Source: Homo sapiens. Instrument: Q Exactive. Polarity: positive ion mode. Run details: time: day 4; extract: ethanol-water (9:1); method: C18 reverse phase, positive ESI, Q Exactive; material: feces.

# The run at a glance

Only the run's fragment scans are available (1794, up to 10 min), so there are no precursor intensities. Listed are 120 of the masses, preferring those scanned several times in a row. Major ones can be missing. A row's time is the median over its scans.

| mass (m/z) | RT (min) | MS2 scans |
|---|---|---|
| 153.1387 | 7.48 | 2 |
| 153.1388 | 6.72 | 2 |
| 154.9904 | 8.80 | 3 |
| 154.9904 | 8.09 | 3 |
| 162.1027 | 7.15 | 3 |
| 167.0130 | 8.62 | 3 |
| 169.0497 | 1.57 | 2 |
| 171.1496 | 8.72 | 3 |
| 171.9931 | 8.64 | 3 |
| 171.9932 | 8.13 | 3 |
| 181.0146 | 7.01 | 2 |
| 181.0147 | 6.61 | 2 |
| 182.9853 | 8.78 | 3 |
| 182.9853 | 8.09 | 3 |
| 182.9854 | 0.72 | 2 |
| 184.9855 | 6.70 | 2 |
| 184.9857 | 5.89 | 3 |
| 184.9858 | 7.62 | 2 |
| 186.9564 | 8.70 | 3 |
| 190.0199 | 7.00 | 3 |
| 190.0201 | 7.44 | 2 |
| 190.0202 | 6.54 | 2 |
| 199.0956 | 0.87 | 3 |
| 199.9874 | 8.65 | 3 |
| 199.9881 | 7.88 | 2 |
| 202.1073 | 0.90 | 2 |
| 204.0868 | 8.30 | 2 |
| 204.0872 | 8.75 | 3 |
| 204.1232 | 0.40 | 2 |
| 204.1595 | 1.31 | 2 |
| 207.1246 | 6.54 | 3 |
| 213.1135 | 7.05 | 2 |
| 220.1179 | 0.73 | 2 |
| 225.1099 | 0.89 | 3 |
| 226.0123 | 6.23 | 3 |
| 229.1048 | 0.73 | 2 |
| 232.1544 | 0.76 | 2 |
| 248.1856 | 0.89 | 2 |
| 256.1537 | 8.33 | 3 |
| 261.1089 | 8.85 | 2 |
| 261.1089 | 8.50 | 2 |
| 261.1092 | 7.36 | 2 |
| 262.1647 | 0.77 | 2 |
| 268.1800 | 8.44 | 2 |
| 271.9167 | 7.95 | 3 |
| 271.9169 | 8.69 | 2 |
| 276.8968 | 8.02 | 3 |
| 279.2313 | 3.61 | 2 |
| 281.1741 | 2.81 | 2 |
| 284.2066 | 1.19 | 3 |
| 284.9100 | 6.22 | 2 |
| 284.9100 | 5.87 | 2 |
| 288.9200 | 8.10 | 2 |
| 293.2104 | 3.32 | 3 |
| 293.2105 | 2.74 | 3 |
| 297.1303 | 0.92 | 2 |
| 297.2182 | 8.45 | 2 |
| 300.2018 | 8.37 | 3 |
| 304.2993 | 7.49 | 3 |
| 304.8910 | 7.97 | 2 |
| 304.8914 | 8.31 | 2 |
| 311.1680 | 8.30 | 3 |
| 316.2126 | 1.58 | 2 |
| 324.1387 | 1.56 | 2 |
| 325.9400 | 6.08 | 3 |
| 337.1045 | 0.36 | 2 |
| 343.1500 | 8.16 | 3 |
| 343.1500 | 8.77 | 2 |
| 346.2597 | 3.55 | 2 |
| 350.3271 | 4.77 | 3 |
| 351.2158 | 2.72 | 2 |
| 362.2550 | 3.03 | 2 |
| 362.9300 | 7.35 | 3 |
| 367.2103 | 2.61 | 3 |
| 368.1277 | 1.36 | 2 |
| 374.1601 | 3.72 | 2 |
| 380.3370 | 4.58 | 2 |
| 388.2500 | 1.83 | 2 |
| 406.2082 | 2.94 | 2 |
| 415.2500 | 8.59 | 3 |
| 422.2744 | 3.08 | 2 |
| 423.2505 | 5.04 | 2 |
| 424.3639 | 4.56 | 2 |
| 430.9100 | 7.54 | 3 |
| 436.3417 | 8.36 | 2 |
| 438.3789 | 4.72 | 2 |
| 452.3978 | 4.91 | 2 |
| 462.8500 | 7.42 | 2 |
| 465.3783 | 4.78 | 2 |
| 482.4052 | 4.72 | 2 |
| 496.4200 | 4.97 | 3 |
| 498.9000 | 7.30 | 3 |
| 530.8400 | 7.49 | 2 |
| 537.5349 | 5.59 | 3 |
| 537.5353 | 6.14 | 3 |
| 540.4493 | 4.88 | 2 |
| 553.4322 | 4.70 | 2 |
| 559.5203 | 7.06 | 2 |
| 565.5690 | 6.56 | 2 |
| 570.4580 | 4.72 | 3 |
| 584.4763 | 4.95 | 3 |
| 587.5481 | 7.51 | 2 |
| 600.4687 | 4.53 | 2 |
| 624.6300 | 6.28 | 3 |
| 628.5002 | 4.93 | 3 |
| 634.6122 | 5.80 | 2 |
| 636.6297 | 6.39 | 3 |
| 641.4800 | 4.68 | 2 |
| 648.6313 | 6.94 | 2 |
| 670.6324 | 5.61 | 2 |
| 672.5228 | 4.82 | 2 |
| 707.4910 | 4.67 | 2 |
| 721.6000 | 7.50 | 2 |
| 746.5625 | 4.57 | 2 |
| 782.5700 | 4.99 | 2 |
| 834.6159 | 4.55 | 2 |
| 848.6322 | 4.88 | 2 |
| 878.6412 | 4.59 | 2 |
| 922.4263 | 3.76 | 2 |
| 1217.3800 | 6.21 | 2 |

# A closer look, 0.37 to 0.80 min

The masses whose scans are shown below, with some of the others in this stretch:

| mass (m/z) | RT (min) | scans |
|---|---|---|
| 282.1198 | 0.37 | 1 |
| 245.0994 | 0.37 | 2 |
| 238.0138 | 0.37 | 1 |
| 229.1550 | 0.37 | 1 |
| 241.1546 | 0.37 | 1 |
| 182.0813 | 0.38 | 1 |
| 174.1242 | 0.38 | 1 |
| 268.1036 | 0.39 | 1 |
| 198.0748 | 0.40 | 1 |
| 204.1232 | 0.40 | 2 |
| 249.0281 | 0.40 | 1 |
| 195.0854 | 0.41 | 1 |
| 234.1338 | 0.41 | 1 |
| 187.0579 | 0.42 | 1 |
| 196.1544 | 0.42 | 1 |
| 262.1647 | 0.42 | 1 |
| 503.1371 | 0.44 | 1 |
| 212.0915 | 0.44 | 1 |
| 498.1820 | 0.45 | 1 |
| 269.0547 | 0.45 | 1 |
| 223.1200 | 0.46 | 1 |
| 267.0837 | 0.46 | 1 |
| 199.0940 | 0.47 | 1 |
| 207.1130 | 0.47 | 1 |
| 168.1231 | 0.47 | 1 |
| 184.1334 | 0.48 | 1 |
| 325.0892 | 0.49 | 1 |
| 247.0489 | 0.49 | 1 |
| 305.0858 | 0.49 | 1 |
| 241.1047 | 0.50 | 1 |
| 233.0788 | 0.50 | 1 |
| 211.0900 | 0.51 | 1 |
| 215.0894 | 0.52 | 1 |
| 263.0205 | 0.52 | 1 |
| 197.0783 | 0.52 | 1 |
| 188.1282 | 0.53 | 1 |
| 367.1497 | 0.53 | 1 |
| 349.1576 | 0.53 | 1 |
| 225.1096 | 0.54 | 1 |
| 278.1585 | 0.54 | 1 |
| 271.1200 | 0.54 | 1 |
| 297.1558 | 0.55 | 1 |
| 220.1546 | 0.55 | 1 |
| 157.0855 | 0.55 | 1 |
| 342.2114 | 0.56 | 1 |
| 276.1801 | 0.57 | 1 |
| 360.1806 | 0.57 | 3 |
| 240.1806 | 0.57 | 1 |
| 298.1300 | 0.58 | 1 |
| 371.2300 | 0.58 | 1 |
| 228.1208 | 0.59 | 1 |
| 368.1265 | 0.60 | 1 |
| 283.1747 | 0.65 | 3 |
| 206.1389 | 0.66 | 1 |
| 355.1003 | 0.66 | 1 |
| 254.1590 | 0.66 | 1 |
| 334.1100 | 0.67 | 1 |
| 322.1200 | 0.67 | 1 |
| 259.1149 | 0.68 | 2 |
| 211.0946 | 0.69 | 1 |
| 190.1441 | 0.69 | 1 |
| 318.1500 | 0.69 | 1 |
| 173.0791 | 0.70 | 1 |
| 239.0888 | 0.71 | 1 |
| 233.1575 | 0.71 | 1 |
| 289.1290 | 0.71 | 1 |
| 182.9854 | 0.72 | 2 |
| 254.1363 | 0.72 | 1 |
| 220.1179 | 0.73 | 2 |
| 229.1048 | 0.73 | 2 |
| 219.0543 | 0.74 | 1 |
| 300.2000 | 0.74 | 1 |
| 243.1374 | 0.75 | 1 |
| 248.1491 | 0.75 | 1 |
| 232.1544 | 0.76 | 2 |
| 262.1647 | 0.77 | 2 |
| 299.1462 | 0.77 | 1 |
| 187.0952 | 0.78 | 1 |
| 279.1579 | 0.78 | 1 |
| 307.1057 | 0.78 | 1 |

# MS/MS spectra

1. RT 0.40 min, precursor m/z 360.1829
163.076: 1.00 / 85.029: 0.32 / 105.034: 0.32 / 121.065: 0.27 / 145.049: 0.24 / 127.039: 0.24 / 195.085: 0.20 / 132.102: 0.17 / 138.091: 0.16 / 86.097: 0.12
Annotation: [M+NH4]+ of C20H22O5; a weak lead is Di(propylene glycol) dibenzoate, CC(COCC(C)OC(=O)c1ccccc1)OC(=O)c1ccccc1 or something close to it. This scan alone may not settle the call.
Assigned peaks: 85.029 = C4H5O2+ | 105.034 = C7H5O+ | 121.065 = C8H9O+ | 127.039 = C6H7O3+ | 145.049 = C6H9O4+ | 163.076 = C10H11O2+
Candidates for C20H22O5 [M+NH4]+, with the chance of each: Di(propylene glycol) dibenzoate, CC(COCC(C)OC(=O)c1ccccc1)OC(=O)c1ccccc1 26% | 2-(2-benzoyloxypropoxy)propyl benzoate, CC(COC(=O)c1ccccc1)OCC(C)OC(=O)c1ccccc1 13% | 2-(1-benzoyloxypropan-2-yloxy)propyl benzoate, CC(COC(=O)c1ccccc1)OC(C)COC(=O)c1ccccc1 7% | 3-(3-benzoyloxypropoxy)propyl benzoate, O=C(OCCCOCCCOC(=O)c1ccccc1)c1ccccc1 4% | none of these 50%

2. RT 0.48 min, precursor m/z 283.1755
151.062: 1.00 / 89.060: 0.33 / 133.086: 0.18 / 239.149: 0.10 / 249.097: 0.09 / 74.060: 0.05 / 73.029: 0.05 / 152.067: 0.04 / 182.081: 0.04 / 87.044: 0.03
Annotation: Composition C12H27O7+; not identified further. This scan alone may not settle the call. Much of the strong signal is not assigned to this ion.

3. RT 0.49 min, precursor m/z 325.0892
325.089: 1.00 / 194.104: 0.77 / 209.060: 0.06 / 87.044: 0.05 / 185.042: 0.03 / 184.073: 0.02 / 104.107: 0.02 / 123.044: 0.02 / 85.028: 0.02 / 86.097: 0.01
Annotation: Tentative composition C13H18NaO8+.

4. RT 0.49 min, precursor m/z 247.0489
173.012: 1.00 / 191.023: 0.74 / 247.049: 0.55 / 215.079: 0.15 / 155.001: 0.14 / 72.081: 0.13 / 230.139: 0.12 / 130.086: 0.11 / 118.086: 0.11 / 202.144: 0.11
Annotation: Reads as metal adduct ion.

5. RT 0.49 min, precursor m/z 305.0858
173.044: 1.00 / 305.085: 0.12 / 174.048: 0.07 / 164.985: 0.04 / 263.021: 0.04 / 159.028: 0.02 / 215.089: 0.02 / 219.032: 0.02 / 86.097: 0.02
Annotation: C11H14N4NaO5+; most likely C11H14N4O5 as [M+Na]+. No structure assigned.
Assigned peaks: 173.044 = C6H6N4NaO+ | 305.085 = precursor
Candidates for C11H14N4O5 [M+Na]+, with the chance of each: 1-Methylinosine, Cn1cnc2c(ncn2C2OC(CO)C(O)C2O)c1=O 8% | 6-O-methylinosine, COc1ncnc2c1ncn2C1OC(CO)C(O)C1O 3% | none of these 89%

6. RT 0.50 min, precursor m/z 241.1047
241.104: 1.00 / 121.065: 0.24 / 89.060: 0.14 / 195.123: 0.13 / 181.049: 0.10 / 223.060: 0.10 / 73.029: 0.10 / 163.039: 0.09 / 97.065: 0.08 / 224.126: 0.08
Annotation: Low-mass fragments fit 89.060 C4H9O2+, 73.029 C3H5O2+. Possible markers: 89.060 (polyethylene glycol unit).

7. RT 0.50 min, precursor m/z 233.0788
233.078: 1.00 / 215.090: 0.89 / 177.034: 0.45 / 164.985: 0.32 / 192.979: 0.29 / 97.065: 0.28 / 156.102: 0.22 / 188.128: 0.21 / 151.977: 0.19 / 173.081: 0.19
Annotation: Tentative composition C11H14NaO4+. Another ion of the same compound would help confirm this. Much of the strong signal is not assigned to this ion.

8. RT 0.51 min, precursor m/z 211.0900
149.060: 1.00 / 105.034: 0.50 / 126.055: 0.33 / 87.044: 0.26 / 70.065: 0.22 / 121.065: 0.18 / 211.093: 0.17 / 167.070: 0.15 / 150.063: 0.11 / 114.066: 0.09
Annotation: Low-mass fragments fit 70.065 C4H8N+. Possible markers: 70.065 (proline immonium).

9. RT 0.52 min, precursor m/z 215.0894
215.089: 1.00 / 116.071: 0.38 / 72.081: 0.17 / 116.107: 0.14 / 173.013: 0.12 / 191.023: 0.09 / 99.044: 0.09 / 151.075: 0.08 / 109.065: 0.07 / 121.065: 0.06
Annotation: Low-mass fragments fit 72.081 C4H10N+.

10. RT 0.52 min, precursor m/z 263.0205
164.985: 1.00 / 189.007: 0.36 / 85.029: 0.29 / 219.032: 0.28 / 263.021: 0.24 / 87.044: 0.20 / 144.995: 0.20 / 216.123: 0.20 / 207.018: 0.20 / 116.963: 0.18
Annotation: Ranked ion formulas (unconfirmed): C9H11O7S+, score 0.31. Neutral losses: CO2 to 219.032, C6H10O4 to 116.963. Low-mass fragments fit 87.044 C4H7O2+, 85.029 C4H5O2+.

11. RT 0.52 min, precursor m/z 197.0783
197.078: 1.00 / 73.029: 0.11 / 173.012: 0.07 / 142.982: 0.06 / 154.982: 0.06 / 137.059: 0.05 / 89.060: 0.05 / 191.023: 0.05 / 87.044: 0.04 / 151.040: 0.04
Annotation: C8H14NaO4+; most likely C8H14O4 as [M+Na]+. No structure assigned.

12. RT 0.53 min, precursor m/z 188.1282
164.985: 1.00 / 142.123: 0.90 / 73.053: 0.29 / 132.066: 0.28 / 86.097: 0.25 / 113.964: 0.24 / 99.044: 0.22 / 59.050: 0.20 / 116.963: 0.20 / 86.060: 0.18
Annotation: Composition C9H18NO3+; not identified further.
Assigned peaks: 59.050 = C3H7O+ | 86.060 = C4H8NO+ | 86.097 = C5H12N+ | 99.044 = C5H7O2+ | 132.066 = C5H10NO3+ | 142.123 = C8H16NO+

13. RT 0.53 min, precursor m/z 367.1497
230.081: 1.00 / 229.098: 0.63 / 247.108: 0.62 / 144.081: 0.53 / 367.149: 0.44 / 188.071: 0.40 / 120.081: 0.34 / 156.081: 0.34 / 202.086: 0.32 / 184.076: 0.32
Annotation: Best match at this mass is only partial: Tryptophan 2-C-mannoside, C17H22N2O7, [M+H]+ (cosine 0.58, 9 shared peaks). Ranked ion formulas (unconfirmed): C17H23N2O7+, score 0.80. If right, neutral C17H22N2O7, [M+H]+. Under C17H23N2O7+: fragments: 247.108 C13H15N2O3+, 230.081 C13H12NO3+, 229.098 C13H13N2O2+, 202.086 C12H12NO2+, 188.071 C11H10NO2+, 184.076 C12H10NO+, 156.081 C11H10N+, 144.081 C10H10N+, 120.081 C8H10N+.

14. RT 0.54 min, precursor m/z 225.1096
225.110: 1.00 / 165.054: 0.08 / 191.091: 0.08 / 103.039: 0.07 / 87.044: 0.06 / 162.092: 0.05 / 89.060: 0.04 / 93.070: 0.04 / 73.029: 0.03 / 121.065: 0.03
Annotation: C10H18NaO4+; most likely C10H18O4 as [M+Na]+. No structure assigned.

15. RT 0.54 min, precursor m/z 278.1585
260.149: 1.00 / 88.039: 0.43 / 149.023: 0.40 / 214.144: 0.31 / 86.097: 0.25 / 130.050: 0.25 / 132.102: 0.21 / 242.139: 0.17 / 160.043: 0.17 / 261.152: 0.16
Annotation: C12H24NO6+; most likely C12H23NO6 as [M+H]+. No structure assigned. Likely class: Carboxylic acids and derivatives.
Assigned peaks: 86.097 = C5H12N+ | 88.039 = C3H6NO2+ | 130.050 = C5H8NO3+ | 132.102 = C6H14NO2+ | 149.023 = C8H5O3+ | 214.144 = C11H20NO3+ | 242.139 = C12H20NO4+ | 260.149 = C12H22NO5+

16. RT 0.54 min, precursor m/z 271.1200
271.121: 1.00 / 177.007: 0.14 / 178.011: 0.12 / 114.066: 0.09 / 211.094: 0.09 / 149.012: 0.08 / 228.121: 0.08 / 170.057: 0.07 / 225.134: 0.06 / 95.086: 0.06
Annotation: Low-mass fragments fit 95.086 C7H11+.

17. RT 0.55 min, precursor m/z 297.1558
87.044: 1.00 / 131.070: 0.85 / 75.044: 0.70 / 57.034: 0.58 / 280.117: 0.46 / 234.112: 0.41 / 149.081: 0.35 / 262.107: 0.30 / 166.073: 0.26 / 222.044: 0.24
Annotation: Ranked ion formulas (unconfirmed): C13H21N4O4+, score 0.12. Low-mass fragments fit 87.044 C4H7O2+, 75.044 C3H7O2+, 57.034 C3H5O+.

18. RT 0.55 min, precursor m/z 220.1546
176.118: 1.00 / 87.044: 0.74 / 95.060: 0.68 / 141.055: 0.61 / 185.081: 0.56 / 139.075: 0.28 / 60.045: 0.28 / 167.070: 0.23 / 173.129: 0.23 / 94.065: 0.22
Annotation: Comes out with scan 14, and together they fit one molecule, C10H18O4, as [M+Na]+ there and [M+NH4]+ here. That would make the ion C10H22NO4+.

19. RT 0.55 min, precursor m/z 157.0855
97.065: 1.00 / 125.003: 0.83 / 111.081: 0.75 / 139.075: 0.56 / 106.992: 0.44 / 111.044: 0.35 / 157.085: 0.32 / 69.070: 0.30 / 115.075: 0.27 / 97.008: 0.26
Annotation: C8H13O3+; most likely C8H12O3 as [M+H]+. No structure assigned.
Assigned peaks: 69.070 = C5H9+ | 97.065 = C6H9O+ | 111.044 = C6H7O2+ | 111.081 = C7H11O+ | 115.075 = C6H11O2+ | 139.075 = C8H11O2+ | 157.085 = precursor
Candidates for C8H12O3 [M+H]+, with the chance of each: 6-(2-oxopropyl)oxan-2-one, CC(=O)CC1CCCC(=O)O1 7% | 5-butanoyloxolan-2-one, CCCC(=O)C1CCC(=O)O1 5% | 3-(3-oxobutyl)oxolan-2-one, CC(=O)CCC1CCOC1=O 3% | none of these 85%

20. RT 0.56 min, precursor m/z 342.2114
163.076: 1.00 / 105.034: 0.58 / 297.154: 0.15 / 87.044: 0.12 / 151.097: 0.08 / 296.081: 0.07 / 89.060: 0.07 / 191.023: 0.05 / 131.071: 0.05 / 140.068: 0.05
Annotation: Tentative composition C14H32NO8+.
Assigned peaks: 87.044 = C4H7O2+ | 89.060 = C4H9O2+ | 105.034 = C7H5O+ | 131.071 = C6H11O3+ | 151.097 = C6H15O4+ | 163.076 = C10H11O2+ | 297.154 = C12H25O8+

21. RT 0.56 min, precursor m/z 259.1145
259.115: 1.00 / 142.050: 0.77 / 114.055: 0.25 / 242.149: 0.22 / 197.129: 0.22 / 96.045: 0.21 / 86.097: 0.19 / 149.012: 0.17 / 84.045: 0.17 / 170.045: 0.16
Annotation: No confident match or formula.

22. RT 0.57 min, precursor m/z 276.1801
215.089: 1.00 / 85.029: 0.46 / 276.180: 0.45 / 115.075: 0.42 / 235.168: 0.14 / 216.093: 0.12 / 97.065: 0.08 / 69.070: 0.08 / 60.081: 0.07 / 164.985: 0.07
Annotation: Lipid: CAR 6:0;O (C13H25NO5, [M+H]+).
Assigned peaks: 60.081 = C3H10N+ | 69.070 = C5H9+ | 85.029 = C4H5O2+ | 97.065 = C6H9O+ | 115.075 = C6H11O2+ | 276.180 = precursor

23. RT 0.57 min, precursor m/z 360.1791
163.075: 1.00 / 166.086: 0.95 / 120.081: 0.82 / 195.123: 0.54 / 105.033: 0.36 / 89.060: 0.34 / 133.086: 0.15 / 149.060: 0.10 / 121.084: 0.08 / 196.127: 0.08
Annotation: Tentative composition C20H26NO5+. This scan alone may not settle the call.
Assigned peaks: 105.033 = C7H5O+ | 120.081 = C8H10N+ | 149.060 = C9H9O2+ | 163.075 = C10H11O2+ | 166.086 = C9H12NO2+ | 195.123 = C8H19O5+
Candidates for C20H22O5 [M+NH4]+, with the chance of each: Di(propylene glycol) dibenzoate, CC(COCC(C)OC(=O)c1ccccc1)OC(=O)c1ccccc1 16% | none of these 84%

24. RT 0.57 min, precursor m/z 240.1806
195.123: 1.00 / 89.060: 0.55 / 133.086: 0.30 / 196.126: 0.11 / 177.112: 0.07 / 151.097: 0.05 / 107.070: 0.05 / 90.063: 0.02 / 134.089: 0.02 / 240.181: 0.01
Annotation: [M+NH4]+ of C10H22O5, probably 3,6,9,12-Tetraoxatetradecan-1-ol, CCOCCOCCOCCOCCO. Likely class: Organooxygen compounds.
Assigned peaks: 89.060 = C4H9O2+ | 107.070 = C4H11O3+ (piece *OCCOCCO) | 151.097 = C6H15O4+ (piece *OCCOCCOCCO) | 177.112 = C8H17O4+ | 195.123 = C8H19O5+ | 240.181 = precursor
Candidates for C10H22O5 [M+NH4]+, with the chance of each: 3,6,9,12-Tetraoxatetradecan-1-ol, CCOCCOCCOCCOCCO 73% | none of these 27%

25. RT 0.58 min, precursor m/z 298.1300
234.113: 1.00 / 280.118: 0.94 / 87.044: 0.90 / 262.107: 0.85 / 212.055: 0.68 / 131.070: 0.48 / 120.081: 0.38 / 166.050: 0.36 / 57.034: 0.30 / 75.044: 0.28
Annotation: C14H20NO6+; most likely C14H19NO6 as [M+H]+. No structure assigned. This scan alone may not settle the call.
Assigned peaks: 57.034 = C3H5O+ | 75.044 = C3H7O2+ | 87.044 = C4H7O2+ | 120.081 = C8H10N+ | 131.070 = C6H11O3+ | 166.050 = C8H8NO3+ | 212.055 = C9H10NO5+ | 234.113 = C13H16NO3+ | 262.107 = C14H16NO4+ | 280.118 = C14H18NO5+
Candidates for C14H19NO6 [M+H]+, with the chance of each: O=C(O)C(Cc1ccccc1)NCC1(O)OCC(O)C1O 17% | O=C(O)C(Cc1ccccc1)NCC(=O)C(O)C(O)CO 14% | none of these 69%

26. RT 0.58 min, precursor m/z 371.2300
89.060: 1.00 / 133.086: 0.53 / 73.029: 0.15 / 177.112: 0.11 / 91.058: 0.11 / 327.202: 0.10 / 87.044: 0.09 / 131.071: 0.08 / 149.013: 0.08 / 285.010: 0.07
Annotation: [M+H]+ of C16H34O9; best candidate, uncertain: Octaethylene glycol, OCCOCCOCCOCCOCCOCCOCCOCCO.
Assigned peaks: 73.029 = C3H5O2+ | 87.044 = C4H7O2+ | 89.060 = C4H9O2+ | 131.071 = C6H11O3+ | 133.086 = C6H13O3+ | 177.112 = C8H17O4+ | 327.202 = C14H31O8+
Candidates for C16H34O9 [M+H]+, with the chance of each: Octaethylene glycol, OCCOCCOCCOCCOCCOCCOCCOCCO 63% | none of these 37%

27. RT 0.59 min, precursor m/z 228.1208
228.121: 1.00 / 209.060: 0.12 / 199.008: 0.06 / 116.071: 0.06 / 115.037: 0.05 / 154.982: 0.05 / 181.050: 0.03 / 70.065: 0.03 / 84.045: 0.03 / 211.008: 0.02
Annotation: Tentative composition C9H19NNaO4+. This scan alone may not settle the call.

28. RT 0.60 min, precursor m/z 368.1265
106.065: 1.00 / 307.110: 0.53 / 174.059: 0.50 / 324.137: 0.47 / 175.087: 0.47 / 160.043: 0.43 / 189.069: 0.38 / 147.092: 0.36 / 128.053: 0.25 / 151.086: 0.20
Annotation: [M+H]+ of C16H21N3O5S; a weak lead is CC1(C)SC(C(NC(=O)C(N)c2ccccc2)C(=O)O)NC1C(=O)O or something close to it. Likely class: Carboxylic acids and derivatives.
Assigned peaks: 106.065 = C7H8N+ | 128.053 = C6H10NS+ | 147.092 = C9H11N2+ | 151.086 = C8H11N2O+ | 160.043 = C6H10NO2S+ | 174.059 = C7H12NO2S+ | 175.087 = C10H11N2O+ | 307.110 = C15H19N2O3S+ | 324.137 = C15H22N3O3S+

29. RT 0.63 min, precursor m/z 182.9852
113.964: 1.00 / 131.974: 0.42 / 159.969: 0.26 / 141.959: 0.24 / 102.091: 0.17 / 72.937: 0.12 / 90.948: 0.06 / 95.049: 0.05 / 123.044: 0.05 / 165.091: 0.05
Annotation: Reads as inorganic or metal-containing ion.

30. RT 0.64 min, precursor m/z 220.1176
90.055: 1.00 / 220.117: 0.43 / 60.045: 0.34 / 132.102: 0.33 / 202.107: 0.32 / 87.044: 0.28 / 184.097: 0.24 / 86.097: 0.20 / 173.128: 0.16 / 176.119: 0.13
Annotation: [M+H]+ of C9H17NO5, probably pantothenic acid, CC(C)(CO)C(O)C(=O)NCCC(=O)O.
Assigned peaks: 60.045 = C2H6NO+ | 86.097 = C5H12N+ | 87.044 = C4H7O2+ | 90.055 = C3H8NO2+ | 132.102 = C6H14NO2+ | 184.097 = C9H14NO3+ | 202.107 = C9H16NO4+ | 220.117 = precursor
Candidates for C9H17NO5 [M+H]+, with the chance of each: pantothenic acid, CC(C)(CO)C(O)C(=O)NCCC(=O)O 78% | none of these 22%

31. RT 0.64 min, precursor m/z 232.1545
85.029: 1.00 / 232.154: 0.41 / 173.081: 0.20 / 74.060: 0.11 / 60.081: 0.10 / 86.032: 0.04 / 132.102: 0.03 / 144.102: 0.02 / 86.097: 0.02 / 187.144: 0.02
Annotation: C11H21NO4, seen as [M+H]+: CAR 4:0. (acylcarnitine).
Assigned peaks: 60.081 = C3H10N+ | 85.029 = C4H5O2+ | 144.102 = C7H14NO2+ | 173.081 = C8H13O4+ | 232.154 = precursor

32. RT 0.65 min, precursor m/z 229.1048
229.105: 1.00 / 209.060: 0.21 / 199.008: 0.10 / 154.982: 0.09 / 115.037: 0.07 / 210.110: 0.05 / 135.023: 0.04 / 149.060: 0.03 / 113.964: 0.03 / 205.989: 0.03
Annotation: Tentative composition C9H18NaO5+. This scan alone may not settle the call.

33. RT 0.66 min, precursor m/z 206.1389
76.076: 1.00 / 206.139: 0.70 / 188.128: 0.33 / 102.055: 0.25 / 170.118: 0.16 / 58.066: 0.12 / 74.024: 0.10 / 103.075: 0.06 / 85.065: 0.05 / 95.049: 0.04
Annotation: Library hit: Dexpanthenol; C9H19NO4; [M+H]+; CC(C)(CO)C(O)C(=O)NCCCO. Belongs to Lipids and lipid-like molecules / Fatty Acyls.
Assigned peaks: 58.066 = C3H8N+ | 74.024 = C2H4NO2+ | 76.076 = C3H10NO+ | 85.065 = C5H9O+ | 95.049 = C6H7O+ | 102.055 = C4H8NO2+ (piece *C(=O)NCCCO) | 103.075 = C5H11O2+ (piece *C(O)C(C)(C)CO) | 170.118 = C9H16NO2+ | 188.128 = C9H18NO3+ | 206.139 = precursor

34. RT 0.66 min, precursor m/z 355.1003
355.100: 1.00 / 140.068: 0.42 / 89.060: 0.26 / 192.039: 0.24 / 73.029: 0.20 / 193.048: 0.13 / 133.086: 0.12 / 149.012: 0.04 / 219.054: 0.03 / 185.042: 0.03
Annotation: Tentative composition C14H20NaO9+.
Assigned peaks: 73.029 = C3H5O2+ | 89.060 = C4H9O2+ | 133.086 = C6H13O3+ | 185.042 = C6H10NaO5+ | 192.039 = C8H9NaO4+• | 193.048 = C8H10NaO4+ | 355.100 = precursor

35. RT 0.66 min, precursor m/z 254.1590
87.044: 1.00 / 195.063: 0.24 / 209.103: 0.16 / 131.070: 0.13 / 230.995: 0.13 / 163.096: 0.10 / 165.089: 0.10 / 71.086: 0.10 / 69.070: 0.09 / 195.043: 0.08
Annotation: C10H24NO6+; most likely C10H20O6 as [M+NH4]+. No structure assigned.
Assigned peaks: 69.070 = C5H9+ | 71.086 = C5H11+ | 87.044 = C4H7O2+ | 131.070 = C6H11O3+ | 163.096 = C7H15O4+ | 209.103 = C8H17O6+

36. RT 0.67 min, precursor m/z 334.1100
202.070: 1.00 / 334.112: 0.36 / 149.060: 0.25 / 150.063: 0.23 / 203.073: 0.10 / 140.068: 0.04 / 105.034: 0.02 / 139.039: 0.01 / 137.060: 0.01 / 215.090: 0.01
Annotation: C12H17N5NaO5+; most likely C12H17N5O5 as [M+Na]+. No structure assigned. Likely class: Purine nucleosides.
Assigned peaks: 140.068 = C5H11NNaO2+ | 149.060 = C9H9O2+ | 202.070 = C7H9N5NaO+ | 334.112 = precursor

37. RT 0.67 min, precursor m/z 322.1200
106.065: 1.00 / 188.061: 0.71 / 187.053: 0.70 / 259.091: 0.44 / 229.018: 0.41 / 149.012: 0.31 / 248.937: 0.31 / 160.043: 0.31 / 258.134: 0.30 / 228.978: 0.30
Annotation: Ranked ion formulas (unconfirmed): C15H20N3O3S+, score 0.09. Low-mass fragments fit 106.065 C7H8N+.

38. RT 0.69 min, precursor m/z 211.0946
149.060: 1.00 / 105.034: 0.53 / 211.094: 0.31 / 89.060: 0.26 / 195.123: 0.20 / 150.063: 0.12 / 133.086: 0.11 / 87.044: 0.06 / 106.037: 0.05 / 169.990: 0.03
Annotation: Tentative composition C9H16NaO4+. Another ion of the same compound would help confirm this.

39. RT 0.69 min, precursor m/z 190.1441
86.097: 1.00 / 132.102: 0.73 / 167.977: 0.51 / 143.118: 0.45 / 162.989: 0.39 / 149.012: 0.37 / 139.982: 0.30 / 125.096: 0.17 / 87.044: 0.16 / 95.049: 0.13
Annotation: Tentative composition C9H20NO3+.

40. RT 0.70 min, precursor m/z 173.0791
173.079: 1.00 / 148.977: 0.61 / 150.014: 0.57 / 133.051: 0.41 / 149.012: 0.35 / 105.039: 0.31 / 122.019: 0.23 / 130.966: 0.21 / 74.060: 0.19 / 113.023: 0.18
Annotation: Tentative composition C6H14NaO4+. This spectrum alone may not be enough to confirm it. Much of the strong signal is not assigned to this ion.

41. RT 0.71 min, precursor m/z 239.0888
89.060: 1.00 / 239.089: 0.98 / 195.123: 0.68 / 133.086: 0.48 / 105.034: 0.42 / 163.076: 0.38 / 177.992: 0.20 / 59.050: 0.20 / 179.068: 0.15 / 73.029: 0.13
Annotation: Tentative composition C10H16NaO5+. This scan alone may not settle the call.
Assigned peaks: 59.050 = C3H7O+ | 73.029 = C3H5O2+ | 89.060 = C4H9O2+ | 105.034 = C7H5O+ | 133.086 = C6H13O3+ | 163.076 = C10H11O2+ | 179.068 = C8H12NaO3+ | 239.089 = precursor

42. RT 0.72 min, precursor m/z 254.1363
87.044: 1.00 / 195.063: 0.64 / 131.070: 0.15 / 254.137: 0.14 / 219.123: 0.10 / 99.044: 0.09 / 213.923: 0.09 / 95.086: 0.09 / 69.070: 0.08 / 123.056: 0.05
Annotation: Comes out with scan 31, and the two masses fit one molecule, C11H21NO4, as [M+H]+ there and [M+Na]+ here. The ion is then C11H21NNaO4+.
Assigned peaks: 69.070 = C5H9+ | 87.044 = C4H7O2+ | 95.086 = C7H11+ | 99.044 = C5H7O2+ | 131.070 = C6H11O3+ | 195.063 = C8H12NaO4+ | 254.137 = precursor

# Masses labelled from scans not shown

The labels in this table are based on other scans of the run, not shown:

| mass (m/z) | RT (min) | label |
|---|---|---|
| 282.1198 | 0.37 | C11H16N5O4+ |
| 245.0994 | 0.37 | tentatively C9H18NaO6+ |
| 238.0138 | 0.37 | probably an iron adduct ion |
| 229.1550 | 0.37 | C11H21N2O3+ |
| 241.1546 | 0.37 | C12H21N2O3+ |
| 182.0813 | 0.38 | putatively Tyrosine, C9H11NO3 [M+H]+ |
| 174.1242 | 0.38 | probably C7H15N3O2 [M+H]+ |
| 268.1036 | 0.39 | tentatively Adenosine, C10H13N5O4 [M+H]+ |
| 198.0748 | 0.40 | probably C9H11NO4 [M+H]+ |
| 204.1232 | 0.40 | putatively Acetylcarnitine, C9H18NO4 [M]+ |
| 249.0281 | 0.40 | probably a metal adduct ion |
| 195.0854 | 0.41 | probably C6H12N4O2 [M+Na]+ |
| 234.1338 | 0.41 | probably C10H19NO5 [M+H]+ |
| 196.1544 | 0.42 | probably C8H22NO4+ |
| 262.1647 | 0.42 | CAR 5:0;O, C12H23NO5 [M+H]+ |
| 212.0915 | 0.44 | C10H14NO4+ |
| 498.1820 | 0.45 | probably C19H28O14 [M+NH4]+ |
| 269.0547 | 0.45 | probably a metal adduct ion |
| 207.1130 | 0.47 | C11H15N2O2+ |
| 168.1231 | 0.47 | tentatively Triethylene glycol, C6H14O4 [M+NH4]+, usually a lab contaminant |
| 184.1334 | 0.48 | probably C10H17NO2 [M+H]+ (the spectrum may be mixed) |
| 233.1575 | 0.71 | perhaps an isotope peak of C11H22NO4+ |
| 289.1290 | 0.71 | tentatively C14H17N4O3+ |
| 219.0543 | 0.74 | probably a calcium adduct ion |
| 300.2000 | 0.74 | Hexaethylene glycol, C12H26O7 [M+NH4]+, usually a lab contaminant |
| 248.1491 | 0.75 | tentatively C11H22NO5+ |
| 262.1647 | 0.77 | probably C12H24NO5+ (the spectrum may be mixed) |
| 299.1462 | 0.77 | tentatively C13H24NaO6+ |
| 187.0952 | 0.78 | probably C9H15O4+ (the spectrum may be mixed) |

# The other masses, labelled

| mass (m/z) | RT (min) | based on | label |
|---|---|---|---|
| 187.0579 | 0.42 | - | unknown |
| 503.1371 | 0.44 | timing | probably [M+Na]+ of the molecule that gives 498.1820 (C19H28O14) |
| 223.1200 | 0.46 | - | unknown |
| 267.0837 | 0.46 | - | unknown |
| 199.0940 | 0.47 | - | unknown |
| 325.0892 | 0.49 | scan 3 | tentatively C13H18NaO8+ |
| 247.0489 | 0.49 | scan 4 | probably a metal adduct ion |
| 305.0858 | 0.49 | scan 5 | probably C11H14N4O5 [M+Na]+ |
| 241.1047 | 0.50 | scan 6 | unknown |
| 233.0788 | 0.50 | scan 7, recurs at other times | tentatively C11H14NaO4+ (the spectrum may be mixed) (perhaps background, or a peak's tail) |
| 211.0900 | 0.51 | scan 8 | unknown |
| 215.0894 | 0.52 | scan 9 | unknown |
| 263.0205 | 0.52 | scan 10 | unknown |
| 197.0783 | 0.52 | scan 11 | probably C8H14O4 [M+Na]+ |
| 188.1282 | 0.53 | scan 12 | C9H18NO3+ |
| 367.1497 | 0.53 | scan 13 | unknown |
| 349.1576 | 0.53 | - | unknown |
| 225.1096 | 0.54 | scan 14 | probably C10H18O4 [M+Na]+ |
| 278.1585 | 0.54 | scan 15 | probably C12H23NO6 [M+H]+ |
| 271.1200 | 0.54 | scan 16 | unknown |
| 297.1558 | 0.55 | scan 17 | unknown |
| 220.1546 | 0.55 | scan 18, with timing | probably [M+NH4]+ of the molecule that gives 225.1096 (C10H18O4) |
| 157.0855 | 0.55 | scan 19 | probably C8H12O3 [M+H]+ |
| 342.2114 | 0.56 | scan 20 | tentatively C14H32NO8+ |
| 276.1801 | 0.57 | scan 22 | CAR 6:0;O, C13H25NO5 [M+H]+ |
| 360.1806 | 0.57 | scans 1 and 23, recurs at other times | tentatively Di(propylene glycol) dibenzoate or an isomer, C20H22O5 [M+NH4]+, usually a lab contaminant (perhaps background, or a peak's tail) |
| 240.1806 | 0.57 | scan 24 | likely 3,6,9,12-Tetraoxatetradecan-1-ol, C10H22O5 [M+NH4]+, usually a lab contaminant |
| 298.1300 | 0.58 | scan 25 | probably C14H19NO6 [M+H]+ |
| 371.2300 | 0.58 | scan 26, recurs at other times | tentatively Octaethylene glycol, C16H34O9 [M+H]+, usually a lab contaminant (perhaps background, or a peak's tail) |
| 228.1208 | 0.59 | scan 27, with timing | probably [M+Na]+ of the molecule that gives 206.1389 (putatively Dexpanthenol) |
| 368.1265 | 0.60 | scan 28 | tentatively CC1(C)SC(C(NC(=O)C(N)c2ccccc2)C(=O)O)NC1C(=O)O or an isomer, C16H21N3O5S [M+H]+ |
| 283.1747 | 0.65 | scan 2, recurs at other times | probably C12H27O7+ (the spectrum may be mixed) (perhaps background, or a peak's tail) |
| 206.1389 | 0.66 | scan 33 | putatively Dexpanthenol, C9H19NO4 [M+H]+ |
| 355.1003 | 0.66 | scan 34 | tentatively C14H20NaO9+ |
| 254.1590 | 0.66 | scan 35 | probably C10H20O6 [M+NH4]+ |
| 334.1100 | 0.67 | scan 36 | probably C12H17N5O5 [M+Na]+ |
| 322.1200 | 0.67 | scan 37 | unknown |
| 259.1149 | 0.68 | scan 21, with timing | probably [M+Na]+ of the molecule that gives 254.1590 (C10H20O6) |
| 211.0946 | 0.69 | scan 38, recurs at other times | tentatively C9H16NaO4+ (perhaps background, or a peak's tail) |
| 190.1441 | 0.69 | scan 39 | tentatively C9H20NO3+ |
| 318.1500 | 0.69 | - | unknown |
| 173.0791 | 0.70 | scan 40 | tentatively C6H14NaO4+ (the spectrum may be mixed) |
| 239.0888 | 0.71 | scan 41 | tentatively C10H16NaO5+ |
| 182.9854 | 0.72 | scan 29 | probably an inorganic or metal-containing ion |
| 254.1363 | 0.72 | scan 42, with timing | probably [M+Na]+ of the molecule that gives 232.1544 (putatively CAR 4:0) |
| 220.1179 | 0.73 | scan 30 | likely pantothenic acid, C9H17NO5 [M+H]+ |
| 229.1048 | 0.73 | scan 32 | tentatively C9H18NaO5+ |
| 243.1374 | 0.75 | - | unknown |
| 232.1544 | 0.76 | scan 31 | putatively CAR 4:0, C11H21NO4 [M+H]+ |
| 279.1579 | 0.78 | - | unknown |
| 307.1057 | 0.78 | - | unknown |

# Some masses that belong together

- At 0.45 min, 2 masses probably come from one molecule, C19H28O14: 498.1820 [M+NH4]+ and 503.1371 [M+Na]+.
- At 0.54 min, 2 masses probably come from one molecule, C10H18O4: 225.1096 [M+Na]+ and 220.1546 [M+NH4]+.
- At 0.66 min, 2 masses probably come from one molecule, putatively Dexpanthenol (C9H19NO4): 206.1389 [M+H]+ and 228.1208 [M+Na]+.
- At 0.66 min, 2 masses probably come from one molecule, C10H20O6: 254.1590 [M+NH4]+ and 259.1149 [M+Na]+.
- At 0.76 min, 2 masses probably come from one molecule, putatively CAR 4:0 (C11H21NO4): 232.1544 [M+H]+ and 254.1363 [M+Na]+.